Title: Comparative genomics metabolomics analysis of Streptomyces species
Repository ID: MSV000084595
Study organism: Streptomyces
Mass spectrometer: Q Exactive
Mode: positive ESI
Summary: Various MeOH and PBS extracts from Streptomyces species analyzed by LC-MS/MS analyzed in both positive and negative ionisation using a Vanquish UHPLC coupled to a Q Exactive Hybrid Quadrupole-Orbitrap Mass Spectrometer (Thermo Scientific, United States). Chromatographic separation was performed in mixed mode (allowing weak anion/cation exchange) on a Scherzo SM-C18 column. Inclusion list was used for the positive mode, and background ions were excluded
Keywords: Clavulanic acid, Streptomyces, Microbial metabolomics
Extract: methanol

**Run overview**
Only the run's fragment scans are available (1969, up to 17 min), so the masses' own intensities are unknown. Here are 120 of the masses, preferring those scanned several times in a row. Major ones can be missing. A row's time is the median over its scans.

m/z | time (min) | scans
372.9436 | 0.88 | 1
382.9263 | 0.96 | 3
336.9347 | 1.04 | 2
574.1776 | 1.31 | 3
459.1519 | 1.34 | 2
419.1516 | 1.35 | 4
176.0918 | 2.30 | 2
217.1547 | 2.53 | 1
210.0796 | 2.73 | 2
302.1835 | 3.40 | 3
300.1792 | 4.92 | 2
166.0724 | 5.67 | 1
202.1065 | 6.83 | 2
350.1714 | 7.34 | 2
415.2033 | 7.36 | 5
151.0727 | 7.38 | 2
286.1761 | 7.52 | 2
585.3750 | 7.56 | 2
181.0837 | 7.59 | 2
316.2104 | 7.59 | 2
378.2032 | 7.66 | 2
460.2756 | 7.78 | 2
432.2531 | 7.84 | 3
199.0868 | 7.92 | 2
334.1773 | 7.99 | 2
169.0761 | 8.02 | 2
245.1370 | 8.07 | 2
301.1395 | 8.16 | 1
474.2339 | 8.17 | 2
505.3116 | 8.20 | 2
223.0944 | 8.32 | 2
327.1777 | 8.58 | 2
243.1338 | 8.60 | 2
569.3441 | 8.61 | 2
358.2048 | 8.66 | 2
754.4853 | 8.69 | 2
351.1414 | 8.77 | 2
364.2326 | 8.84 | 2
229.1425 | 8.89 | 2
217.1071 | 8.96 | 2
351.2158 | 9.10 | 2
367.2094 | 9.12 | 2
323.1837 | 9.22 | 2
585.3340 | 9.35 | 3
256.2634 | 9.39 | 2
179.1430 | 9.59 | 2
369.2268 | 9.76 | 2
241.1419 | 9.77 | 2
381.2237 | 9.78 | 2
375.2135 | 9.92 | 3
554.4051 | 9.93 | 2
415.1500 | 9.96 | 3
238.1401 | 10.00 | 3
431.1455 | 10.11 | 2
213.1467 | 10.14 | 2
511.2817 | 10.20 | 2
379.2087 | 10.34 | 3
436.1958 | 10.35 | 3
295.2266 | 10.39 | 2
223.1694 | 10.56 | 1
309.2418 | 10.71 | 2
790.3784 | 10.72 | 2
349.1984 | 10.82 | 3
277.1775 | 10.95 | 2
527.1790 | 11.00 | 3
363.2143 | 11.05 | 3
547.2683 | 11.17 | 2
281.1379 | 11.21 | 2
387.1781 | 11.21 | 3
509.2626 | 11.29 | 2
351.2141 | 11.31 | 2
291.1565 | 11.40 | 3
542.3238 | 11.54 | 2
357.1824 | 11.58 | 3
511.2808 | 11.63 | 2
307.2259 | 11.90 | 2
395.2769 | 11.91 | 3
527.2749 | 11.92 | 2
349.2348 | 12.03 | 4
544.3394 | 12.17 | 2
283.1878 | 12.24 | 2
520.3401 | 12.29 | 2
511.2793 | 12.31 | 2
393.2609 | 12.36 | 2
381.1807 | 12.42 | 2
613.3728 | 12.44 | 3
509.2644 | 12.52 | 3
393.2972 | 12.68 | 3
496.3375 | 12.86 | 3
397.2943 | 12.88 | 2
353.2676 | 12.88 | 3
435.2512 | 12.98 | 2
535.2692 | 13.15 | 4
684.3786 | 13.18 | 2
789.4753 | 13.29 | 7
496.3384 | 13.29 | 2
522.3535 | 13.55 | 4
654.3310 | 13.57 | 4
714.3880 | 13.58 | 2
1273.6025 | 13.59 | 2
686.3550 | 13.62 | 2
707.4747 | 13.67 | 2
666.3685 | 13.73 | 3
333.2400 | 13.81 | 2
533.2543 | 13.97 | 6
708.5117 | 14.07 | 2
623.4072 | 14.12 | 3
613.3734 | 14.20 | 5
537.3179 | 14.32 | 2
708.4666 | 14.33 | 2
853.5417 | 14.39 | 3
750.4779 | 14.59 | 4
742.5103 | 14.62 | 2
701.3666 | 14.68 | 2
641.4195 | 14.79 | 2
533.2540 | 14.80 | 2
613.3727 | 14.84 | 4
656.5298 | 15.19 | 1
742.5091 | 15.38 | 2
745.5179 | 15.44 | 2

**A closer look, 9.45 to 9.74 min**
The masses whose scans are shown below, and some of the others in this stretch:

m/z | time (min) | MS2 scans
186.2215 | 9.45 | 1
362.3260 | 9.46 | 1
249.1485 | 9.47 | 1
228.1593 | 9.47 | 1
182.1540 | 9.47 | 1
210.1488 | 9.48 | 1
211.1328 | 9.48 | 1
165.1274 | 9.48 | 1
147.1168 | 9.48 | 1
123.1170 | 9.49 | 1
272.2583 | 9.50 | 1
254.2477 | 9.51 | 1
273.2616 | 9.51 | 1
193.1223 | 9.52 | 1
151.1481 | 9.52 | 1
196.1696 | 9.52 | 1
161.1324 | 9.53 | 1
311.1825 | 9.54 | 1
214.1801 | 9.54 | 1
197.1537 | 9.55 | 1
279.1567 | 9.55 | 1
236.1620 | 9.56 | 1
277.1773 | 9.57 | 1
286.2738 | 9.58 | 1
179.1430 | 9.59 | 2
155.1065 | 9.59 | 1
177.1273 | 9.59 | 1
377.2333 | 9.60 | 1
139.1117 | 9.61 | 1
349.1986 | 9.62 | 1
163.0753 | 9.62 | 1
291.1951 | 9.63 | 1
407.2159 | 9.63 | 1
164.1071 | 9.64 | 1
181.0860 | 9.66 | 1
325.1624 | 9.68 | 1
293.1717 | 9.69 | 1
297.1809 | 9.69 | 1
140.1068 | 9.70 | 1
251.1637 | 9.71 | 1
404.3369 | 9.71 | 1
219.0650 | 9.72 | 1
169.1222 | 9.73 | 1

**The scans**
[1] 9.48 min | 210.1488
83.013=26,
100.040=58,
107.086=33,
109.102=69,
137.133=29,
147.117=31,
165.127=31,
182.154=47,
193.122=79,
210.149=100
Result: Ion formula C12H20NO2+; adduct and structure open.
Peaks: 83.013 C4H3O2+; 100.040 C4H6NO2+; 107.086 C8H11+; 109.102 C8H13+; 137.133 C10H17+ (C2H3NO2 lost); 147.117 C11H15+ (CH5NO2 lost); 165.127 C11H17O+ (CH3NO lost); 182.154 C11H20NO+ (CO lost); 193.122 C12H17O2+ (NH3 lost); 210.149 C12H20NO2+ precursor

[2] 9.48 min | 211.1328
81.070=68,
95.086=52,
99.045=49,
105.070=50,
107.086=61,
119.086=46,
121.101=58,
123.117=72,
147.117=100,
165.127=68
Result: Ion formula C12H19O3+; adduct and structure open.
Peaks: 81.070 C6H9+; 95.086 C7H11+; 99.045 C5H7O2+; 105.070 C8H9+; 107.086 C8H11+; 119.086 C9H11+ (C3H8O3 lost); 121.101 C9H13+ (C3H6O3 lost); 123.117 C9H15+ (C3H4O3 lost); 147.117 C11H15+ (CH2O2 + H2O lost); 165.127 C11H17O+ (CH2O2 lost)

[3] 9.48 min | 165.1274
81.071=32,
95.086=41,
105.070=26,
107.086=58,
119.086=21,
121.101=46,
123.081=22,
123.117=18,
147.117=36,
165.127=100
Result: Ion formula C11H17O+; adduct and structure open.
Peaks: 81.071 C6H9+ (C5H8O lost); 95.086 C7H11+ (C4H6O lost); 105.070 C8H9+ (C3H8O lost); 107.086 C8H11+ (C3H6O lost); 119.086 C9H11+ (C2H6O lost); 121.101 C9H13+ (C2H4O lost); 123.081 C8H11O+ (C3H6 lost); 123.117 C9H15+ (C2H2O lost); 147.117 C11H15+ (H2O lost); 165.127 C11H17O+ precursor

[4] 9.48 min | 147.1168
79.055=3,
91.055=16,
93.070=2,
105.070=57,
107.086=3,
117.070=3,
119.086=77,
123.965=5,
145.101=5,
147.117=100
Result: Ion formula C11H15+; adduct and structure open.
Peaks: 91.055 C7H7+ (C4H8 lost); 105.070 C8H9+ (C3H6 lost); 117.070 C9H9+ (C2H6 lost); 119.086 C9H11+ (C2H4 lost); 147.117 C11H15+ precursor

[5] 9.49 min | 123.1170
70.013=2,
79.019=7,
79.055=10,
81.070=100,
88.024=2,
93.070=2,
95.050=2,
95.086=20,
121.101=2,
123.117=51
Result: Ion formula C9H15+; adduct and structure open.
Peaks: 79.055 C6H7+ (C3H8 lost); 81.070 C6H9+ (C3H6 lost); 95.086 C7H11+ (C2H4 lost); 123.117 C9H15+ precursor

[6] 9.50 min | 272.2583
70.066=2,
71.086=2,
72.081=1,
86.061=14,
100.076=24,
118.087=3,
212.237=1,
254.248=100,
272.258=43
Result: Ion C16H34NO2+, likely [M+H]+ of C16H33NO2; structure open.
Structure candidates for C16H33NO2 [M+H]+, most likely first: 11% CCCCCCCCCCCCN1CCOC(O)C1 (in silico); 89% not listed
Peaks: 86.061 C4H8NO+; 100.076 C5H10NO+; 254.248 C16H32NO+ (H2O lost); 272.258 C16H34NO2+ precursor

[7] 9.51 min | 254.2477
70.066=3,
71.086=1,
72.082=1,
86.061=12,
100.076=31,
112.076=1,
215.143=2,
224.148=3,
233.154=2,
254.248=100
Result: Comes out with scan 6, and the two masses fit one molecule, C16H33NO2, as [M+H]+ there and [M+H-H2O]+ here. So this ion is probably C16H32NO+.
Peaks: 70.066 C4H8N+; 71.086 C5H11+; 86.061 C4H8NO+; 100.076 C5H10NO+; 254.248 C16H32NO+ precursor

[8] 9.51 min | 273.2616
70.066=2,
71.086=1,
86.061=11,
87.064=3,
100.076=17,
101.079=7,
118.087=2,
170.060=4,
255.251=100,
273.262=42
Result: Tentative composition C16H34NO2+. What was isolated is the M+1 isotope of that ion.

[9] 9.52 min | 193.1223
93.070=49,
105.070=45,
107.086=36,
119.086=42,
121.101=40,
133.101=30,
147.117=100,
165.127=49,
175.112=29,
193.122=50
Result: Ion formula C12H17O2+; adduct and structure open.
Peaks: 93.070 C7H9+; 105.070 C8H9+ (C4H8O2 lost); 107.086 C8H11+ (C4H6O2 lost); 119.086 C9H11+ (C3H6O2 lost); 121.101 C9H13+ (C3H4O2 lost); 133.101 C10H13+ (C2H4O2 lost); 147.117 C11H15+ (CH2O2 lost); 165.127 C11H17O+ (CO lost); 175.112 C12H15O+ (H2O lost); 193.122 C12H17O2+ precursor

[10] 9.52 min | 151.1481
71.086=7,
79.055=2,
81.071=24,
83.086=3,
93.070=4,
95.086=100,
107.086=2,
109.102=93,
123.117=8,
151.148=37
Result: Ion formula C11H19+; adduct and structure open.
Peaks: 71.086 C5H11+ (C6H8 lost); 81.071 C6H9+ (C5H10 lost); 95.086 C7H11+ (C4H8 lost); 109.102 C8H13+ (C3H6 lost); 123.117 C9H15+ (C2H4 lost); 151.148 C11H19+ precursor

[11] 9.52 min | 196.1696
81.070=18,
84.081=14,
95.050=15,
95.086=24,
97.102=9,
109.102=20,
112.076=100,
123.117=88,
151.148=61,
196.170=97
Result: Ion formula C12H22NO+; adduct and structure open.
Peaks: 81.070 C6H9+; 84.081 C5H10N+; 95.050 C6H7O+; 95.086 C7H11+; 97.102 C7H13+ (C5H9NO lost); 109.102 C8H13+ (C4H9NO lost); 112.076 C6H10NO+ (C6H12 lost); 123.117 C9H15+ (C3H7NO lost); 151.148 C11H19+ (CH3NO lost); 196.170 C12H22NO+ precursor

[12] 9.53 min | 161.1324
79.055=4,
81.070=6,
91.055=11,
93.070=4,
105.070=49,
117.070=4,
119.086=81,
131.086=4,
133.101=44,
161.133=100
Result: Ion formula C12H17+; adduct and structure open.
Peaks: 79.055 C6H7+ (C6H10 lost); 81.070 C6H9+ (C6H8 lost); 91.055 C7H7+ (C5H10 lost); 93.070 C7H9+ (C5H8 lost); 105.070 C8H9+ (C4H8 lost); 117.070 C9H9+ (C3H8 lost); 119.086 C9H11+ (C3H6 lost); 131.086 C10H11+ (C2H6 lost); 133.101 C10H13+ (C2H4 lost); 161.133 C12H17+ precursor

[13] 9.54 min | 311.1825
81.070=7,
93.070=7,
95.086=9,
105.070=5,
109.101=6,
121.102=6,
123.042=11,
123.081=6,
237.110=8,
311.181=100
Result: Fragments with one fitting formula: 121.102 C9H13+, 109.101 C8H13+, 105.070 C8H9+, 95.086 C7H11+, 93.070 C7H9+, 81.070 C6H9+. No confident formula. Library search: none.

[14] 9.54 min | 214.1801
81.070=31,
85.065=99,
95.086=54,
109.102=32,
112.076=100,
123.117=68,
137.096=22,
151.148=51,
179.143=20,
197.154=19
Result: Ion formula C12H24NO2+; adduct and structure open.
Peaks: 81.070 C6H9+; 85.065 C5H9O+; 95.086 C7H11+; 109.102 C8H13+; 112.076 C6H10NO+; 123.117 C9H15+ (C3H9NO2 lost); 137.096 C9H13O+; 151.148 C11H19+ (CH5NO2 lost); 179.143 C12H19O+ (H2O + NH3 lost); 197.154 C12H21O2+ (NH3 lost)

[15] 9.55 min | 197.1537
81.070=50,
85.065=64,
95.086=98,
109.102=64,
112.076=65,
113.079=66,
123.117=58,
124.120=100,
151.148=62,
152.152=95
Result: Neutral losses: CH2O2 to 151.148. Fragments with one fitting formula: 151.148 C11H19+, 123.117 C9H15+, 109.102 C8H13+, 95.086 C7H11+, 85.065 C5H9O+, 81.070 C6H9+. No confident formula. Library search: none.

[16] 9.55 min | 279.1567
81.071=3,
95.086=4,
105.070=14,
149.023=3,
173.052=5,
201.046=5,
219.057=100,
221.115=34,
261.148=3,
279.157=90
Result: Ion C14H24NaO4+, likely [M+Na]+ of C14H24O4; structure open.

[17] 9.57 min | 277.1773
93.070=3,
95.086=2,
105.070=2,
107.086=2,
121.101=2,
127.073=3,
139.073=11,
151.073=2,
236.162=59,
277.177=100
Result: Tentative composition C15H26NaO3+. A better scan would help confirm this.

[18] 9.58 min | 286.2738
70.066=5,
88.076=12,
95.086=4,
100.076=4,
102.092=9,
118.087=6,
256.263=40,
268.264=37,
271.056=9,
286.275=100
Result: Ion formula C17H36NO2+; adduct and structure open.
Peaks: 70.066 C4H8N+; 88.076 C4H10NO+; 95.086 C7H11+; 100.076 C5H10NO+; 102.092 C5H12NO+; 118.087 C5H12NO2+; 256.263 C16H34NO+ (CH2O lost); 268.264 C17H34NO+ (H2O lost); 286.275 C17H36NO2+ precursor

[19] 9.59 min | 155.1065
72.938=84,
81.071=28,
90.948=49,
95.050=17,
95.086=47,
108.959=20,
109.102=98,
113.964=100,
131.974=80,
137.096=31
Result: Ion C9H15O2+, likely [M+H]+ of C9H14O2; structure open. Much of the strong signal is not assigned to this ion.

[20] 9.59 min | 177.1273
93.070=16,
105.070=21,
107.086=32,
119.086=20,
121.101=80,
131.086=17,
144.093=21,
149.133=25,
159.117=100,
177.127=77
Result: Ion formula C12H17O+; adduct and structure open.
Peaks: 93.070 C7H9+ (C5H8O lost); 105.070 C8H9+ (C4H8O lost); 107.086 C8H11+ (C4H6O lost); 119.086 C9H11+ (C3H6O lost); 121.101 C9H13+ (C3H4O lost); 131.086 C10H11+ (C2H6O lost); 144.093 C11H12+•; 149.133 C11H17+ (CO lost); 159.117 C12H15+ (H2O lost); 177.127 C12H17O+ precursor

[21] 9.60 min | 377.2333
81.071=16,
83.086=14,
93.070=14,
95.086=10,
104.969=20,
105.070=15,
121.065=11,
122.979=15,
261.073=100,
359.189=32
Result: Tentative composition C22H33O5+.

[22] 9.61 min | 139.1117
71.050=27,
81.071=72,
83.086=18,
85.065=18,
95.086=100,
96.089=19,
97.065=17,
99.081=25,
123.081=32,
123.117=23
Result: Ion formula C9H15O+; adduct and structure open.
Peaks: 71.050 C4H7O+ (C5H8 lost); 81.071 C6H9+ (C3H6O lost); 83.086 C6H11+ (C3H4O lost); 85.065 C5H9O+ (C4H6 lost); 95.086 C7H11+ (C2H4O lost); 97.065 C6H9O+ (C3H6 lost); 99.081 C6H11O+ (C3H4 lost); 123.081 C8H11O+ (CH4 lost)

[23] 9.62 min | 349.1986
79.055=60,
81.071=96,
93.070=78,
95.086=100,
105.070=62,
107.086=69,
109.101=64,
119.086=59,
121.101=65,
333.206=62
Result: Tentative composition C18H30NaO5+. The call may need more than this one scan.
Peaks: 79.055 C6H7+; 81.071 C6H9+; 93.070 C7H9+; 95.086 C7H11+; 105.070 C8H9+; 107.086 C8H11+; 109.101 C8H13+; 119.086 C9H11+; 121.101 C9H13+

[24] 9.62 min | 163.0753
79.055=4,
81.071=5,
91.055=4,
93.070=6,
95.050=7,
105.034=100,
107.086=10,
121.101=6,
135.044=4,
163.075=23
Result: Ion formula C10H11O2+; adduct and structure open.
Peaks: 79.055 C6H7+ (C4H4O2 lost); 81.071 C6H9+ (C4H2O2 lost); 93.070 C7H9+ (C3H2O2 lost); 95.050 C6H7O+ (C4H4O lost); 105.034 C7H5O+ (C3H6O lost); 107.086 C8H11+ (C2O2 lost); 163.075 C10H11O2+ precursor

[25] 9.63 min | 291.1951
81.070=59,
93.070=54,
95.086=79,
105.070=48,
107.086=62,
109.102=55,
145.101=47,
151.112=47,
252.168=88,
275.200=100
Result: Fragments with one fitting formula: 151.112 C10H15O+, 145.101 C11H13+, 109.102 C8H13+, 107.086 C8H11+, 105.070 C8H9+, 95.086 C7H11+, 93.070 C7H9+, 81.070 C6H9+. No confident formula. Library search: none.

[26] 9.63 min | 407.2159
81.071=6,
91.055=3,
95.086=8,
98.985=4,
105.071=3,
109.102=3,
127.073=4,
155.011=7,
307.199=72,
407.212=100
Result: Fragments with one fitting formula: 95.086 C7H11+, 81.071 C6H9+. No confident formula. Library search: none.

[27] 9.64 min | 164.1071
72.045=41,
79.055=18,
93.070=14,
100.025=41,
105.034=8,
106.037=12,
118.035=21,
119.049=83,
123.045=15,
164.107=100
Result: Ion C10H14NO+, likely [M+H]+ of C10H13NO; structure open.
Peaks: 72.045 C3H6NO+ (C7H8 lost); 79.055 C6H7+ (C4H7NO lost); 93.070 C7H9+ (C3H5NO lost); 105.034 C7H5O+ (C3H9N lost); 119.049 C8H7O+ (C2H7N lost); 164.107 C10H14NO+ precursor

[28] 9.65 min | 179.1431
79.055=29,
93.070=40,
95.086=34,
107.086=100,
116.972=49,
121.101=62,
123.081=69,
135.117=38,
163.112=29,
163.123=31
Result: Ion formula C12H19O+; adduct and structure open.
Peaks: 79.055 C6H7+; 93.070 C7H9+ (C5H10O lost); 95.086 C7H11+ (C5H8O lost); 107.086 C8H11+ (C4H8O lost); 121.101 C9H13+ (C3H6O lost); 123.081 C8H11O+ (C4H8 lost); 135.117 C10H15+ (C2H4O lost); 163.112 C11H15O+ (CH4 lost)

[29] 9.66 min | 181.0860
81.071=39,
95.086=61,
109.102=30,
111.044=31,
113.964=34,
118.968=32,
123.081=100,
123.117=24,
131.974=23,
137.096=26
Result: Ion formula C10H13O3+; adduct and structure open.
Peaks: 81.071 C6H9+; 95.086 C7H11+ (C3H2O3 lost); 109.102 C8H13+ (C2O3 lost); 111.044 C6H7O2+ (C4H6O lost); 123.081 C8H11O+ (C2H2O2 lost); 137.096 C9H13O+ (CO2 lost)

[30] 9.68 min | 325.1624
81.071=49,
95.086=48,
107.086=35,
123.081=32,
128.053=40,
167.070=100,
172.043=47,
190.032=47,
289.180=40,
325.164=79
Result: Tentative composition C15H26NaO6+. A better scan would help confirm this.
Peaks: 81.071 C6H9+; 95.086 C7H11+; 107.086 C8H11+; 123.081 C8H11O+; 167.070 C9H11O3+; 325.164 C15H26NaO6+ precursor

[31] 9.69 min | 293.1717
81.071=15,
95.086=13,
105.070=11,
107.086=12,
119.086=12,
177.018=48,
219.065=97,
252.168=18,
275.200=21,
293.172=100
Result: Tentative composition C15H26NaO4+. A better scan would help confirm this.

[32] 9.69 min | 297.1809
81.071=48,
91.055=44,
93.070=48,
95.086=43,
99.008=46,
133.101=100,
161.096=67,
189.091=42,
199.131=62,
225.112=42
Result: Ion formula C15H25N2O4+; adduct and structure open. A better scan would help confirm this.
Peaks: 81.071 C6H9+; 91.055 C7H7+; 93.070 C7H9+; 95.086 C7H11+; 99.008 C4H3O3+; 133.101 C10H13+; 161.096 C11H13O+; 189.091 C12H13O2+; 225.112 C12H17O4+ (C3H8N2 lost)

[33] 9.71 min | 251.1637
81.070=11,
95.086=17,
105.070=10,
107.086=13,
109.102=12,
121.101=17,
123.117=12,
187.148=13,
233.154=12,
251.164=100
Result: Ion formula C15H23O3+; adduct and structure open.
Peaks: 81.070 C6H9+; 95.086 C7H11+; 105.070 C8H9+; 107.086 C8H11+; 109.102 C8H13+; 121.101 C9H13+; 123.117 C9H15+; 187.148 C14H19+ (CH2O2 + H2O lost); 233.154 C15H21O2+ (H2O lost); 251.164 C15H23O3+ precursor

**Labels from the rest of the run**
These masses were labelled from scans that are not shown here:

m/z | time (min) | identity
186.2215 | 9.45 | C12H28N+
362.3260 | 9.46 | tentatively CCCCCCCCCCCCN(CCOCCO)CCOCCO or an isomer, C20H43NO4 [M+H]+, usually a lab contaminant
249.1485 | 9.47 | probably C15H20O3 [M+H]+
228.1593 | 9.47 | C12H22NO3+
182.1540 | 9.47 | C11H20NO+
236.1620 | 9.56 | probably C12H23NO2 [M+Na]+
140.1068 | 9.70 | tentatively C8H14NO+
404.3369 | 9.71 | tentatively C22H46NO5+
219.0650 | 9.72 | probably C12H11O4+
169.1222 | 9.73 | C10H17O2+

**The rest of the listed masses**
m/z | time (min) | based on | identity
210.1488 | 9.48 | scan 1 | C12H20NO2+
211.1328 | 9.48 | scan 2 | C12H19O3+
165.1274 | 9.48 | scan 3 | C11H17O+
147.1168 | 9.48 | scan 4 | C11H15+
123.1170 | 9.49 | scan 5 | C9H15+
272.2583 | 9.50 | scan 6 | probably C16H33NO2 [M+H]+
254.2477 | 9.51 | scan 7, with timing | probably [M+H-H2O]+ of the molecule that gives 272.2583 (C16H33NO2)
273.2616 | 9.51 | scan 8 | perhaps an isotope peak of C16H34NO2+
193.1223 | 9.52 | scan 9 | C12H17O2+
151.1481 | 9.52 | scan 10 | C11H19+
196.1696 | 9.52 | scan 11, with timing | probably [M+H-H2O]+ of the molecule that gives 236.1620 (C12H23NO2)
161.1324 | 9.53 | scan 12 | C12H17+
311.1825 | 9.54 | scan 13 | unknown
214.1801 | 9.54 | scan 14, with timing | probably [M+H]+ of the molecule that gives 236.1620 (C12H23NO2)
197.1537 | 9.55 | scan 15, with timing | probably [M+H-NH3]+ of the molecule that gives 236.1620 (C12H23NO2)
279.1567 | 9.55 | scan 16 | probably C14H24O4 [M+Na]+
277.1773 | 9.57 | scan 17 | tentatively C15H26NaO3+
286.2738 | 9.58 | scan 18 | C17H36NO2+
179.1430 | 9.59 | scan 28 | C12H19O+
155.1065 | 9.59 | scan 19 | probably C9H14O2 [M+H]+ (the spectrum may be mixed)
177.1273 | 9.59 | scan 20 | C12H17O+
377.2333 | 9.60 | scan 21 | tentatively C22H33O5+
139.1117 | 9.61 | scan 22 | C9H15O+
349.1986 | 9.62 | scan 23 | tentatively C18H30NaO5+
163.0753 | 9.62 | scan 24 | C10H11O2+
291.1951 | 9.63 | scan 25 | unknown
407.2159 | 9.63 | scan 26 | unknown
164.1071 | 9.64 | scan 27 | probably C10H13NO [M+H]+
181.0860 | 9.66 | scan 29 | C10H13O3+
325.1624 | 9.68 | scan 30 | tentatively C15H26NaO6+
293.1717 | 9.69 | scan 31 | tentatively C15H26NaO4+
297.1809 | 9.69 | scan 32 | probably C15H25N2O4+
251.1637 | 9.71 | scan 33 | C15H23O3+

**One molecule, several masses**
- At 9.50 min, 2 masses probably come from one molecule, C16H33NO2: 272.2583 [M+H]+ and 254.2477 [M+H-H2O]+.
- At 9.56 min, 4 masses probably come from one molecule, C12H23NO2: 236.1620 [M+Na]+, 214.1801 [M+H]+, 196.1696 [M+H-H2O]+ and 197.1537 [M+H-NH3]+.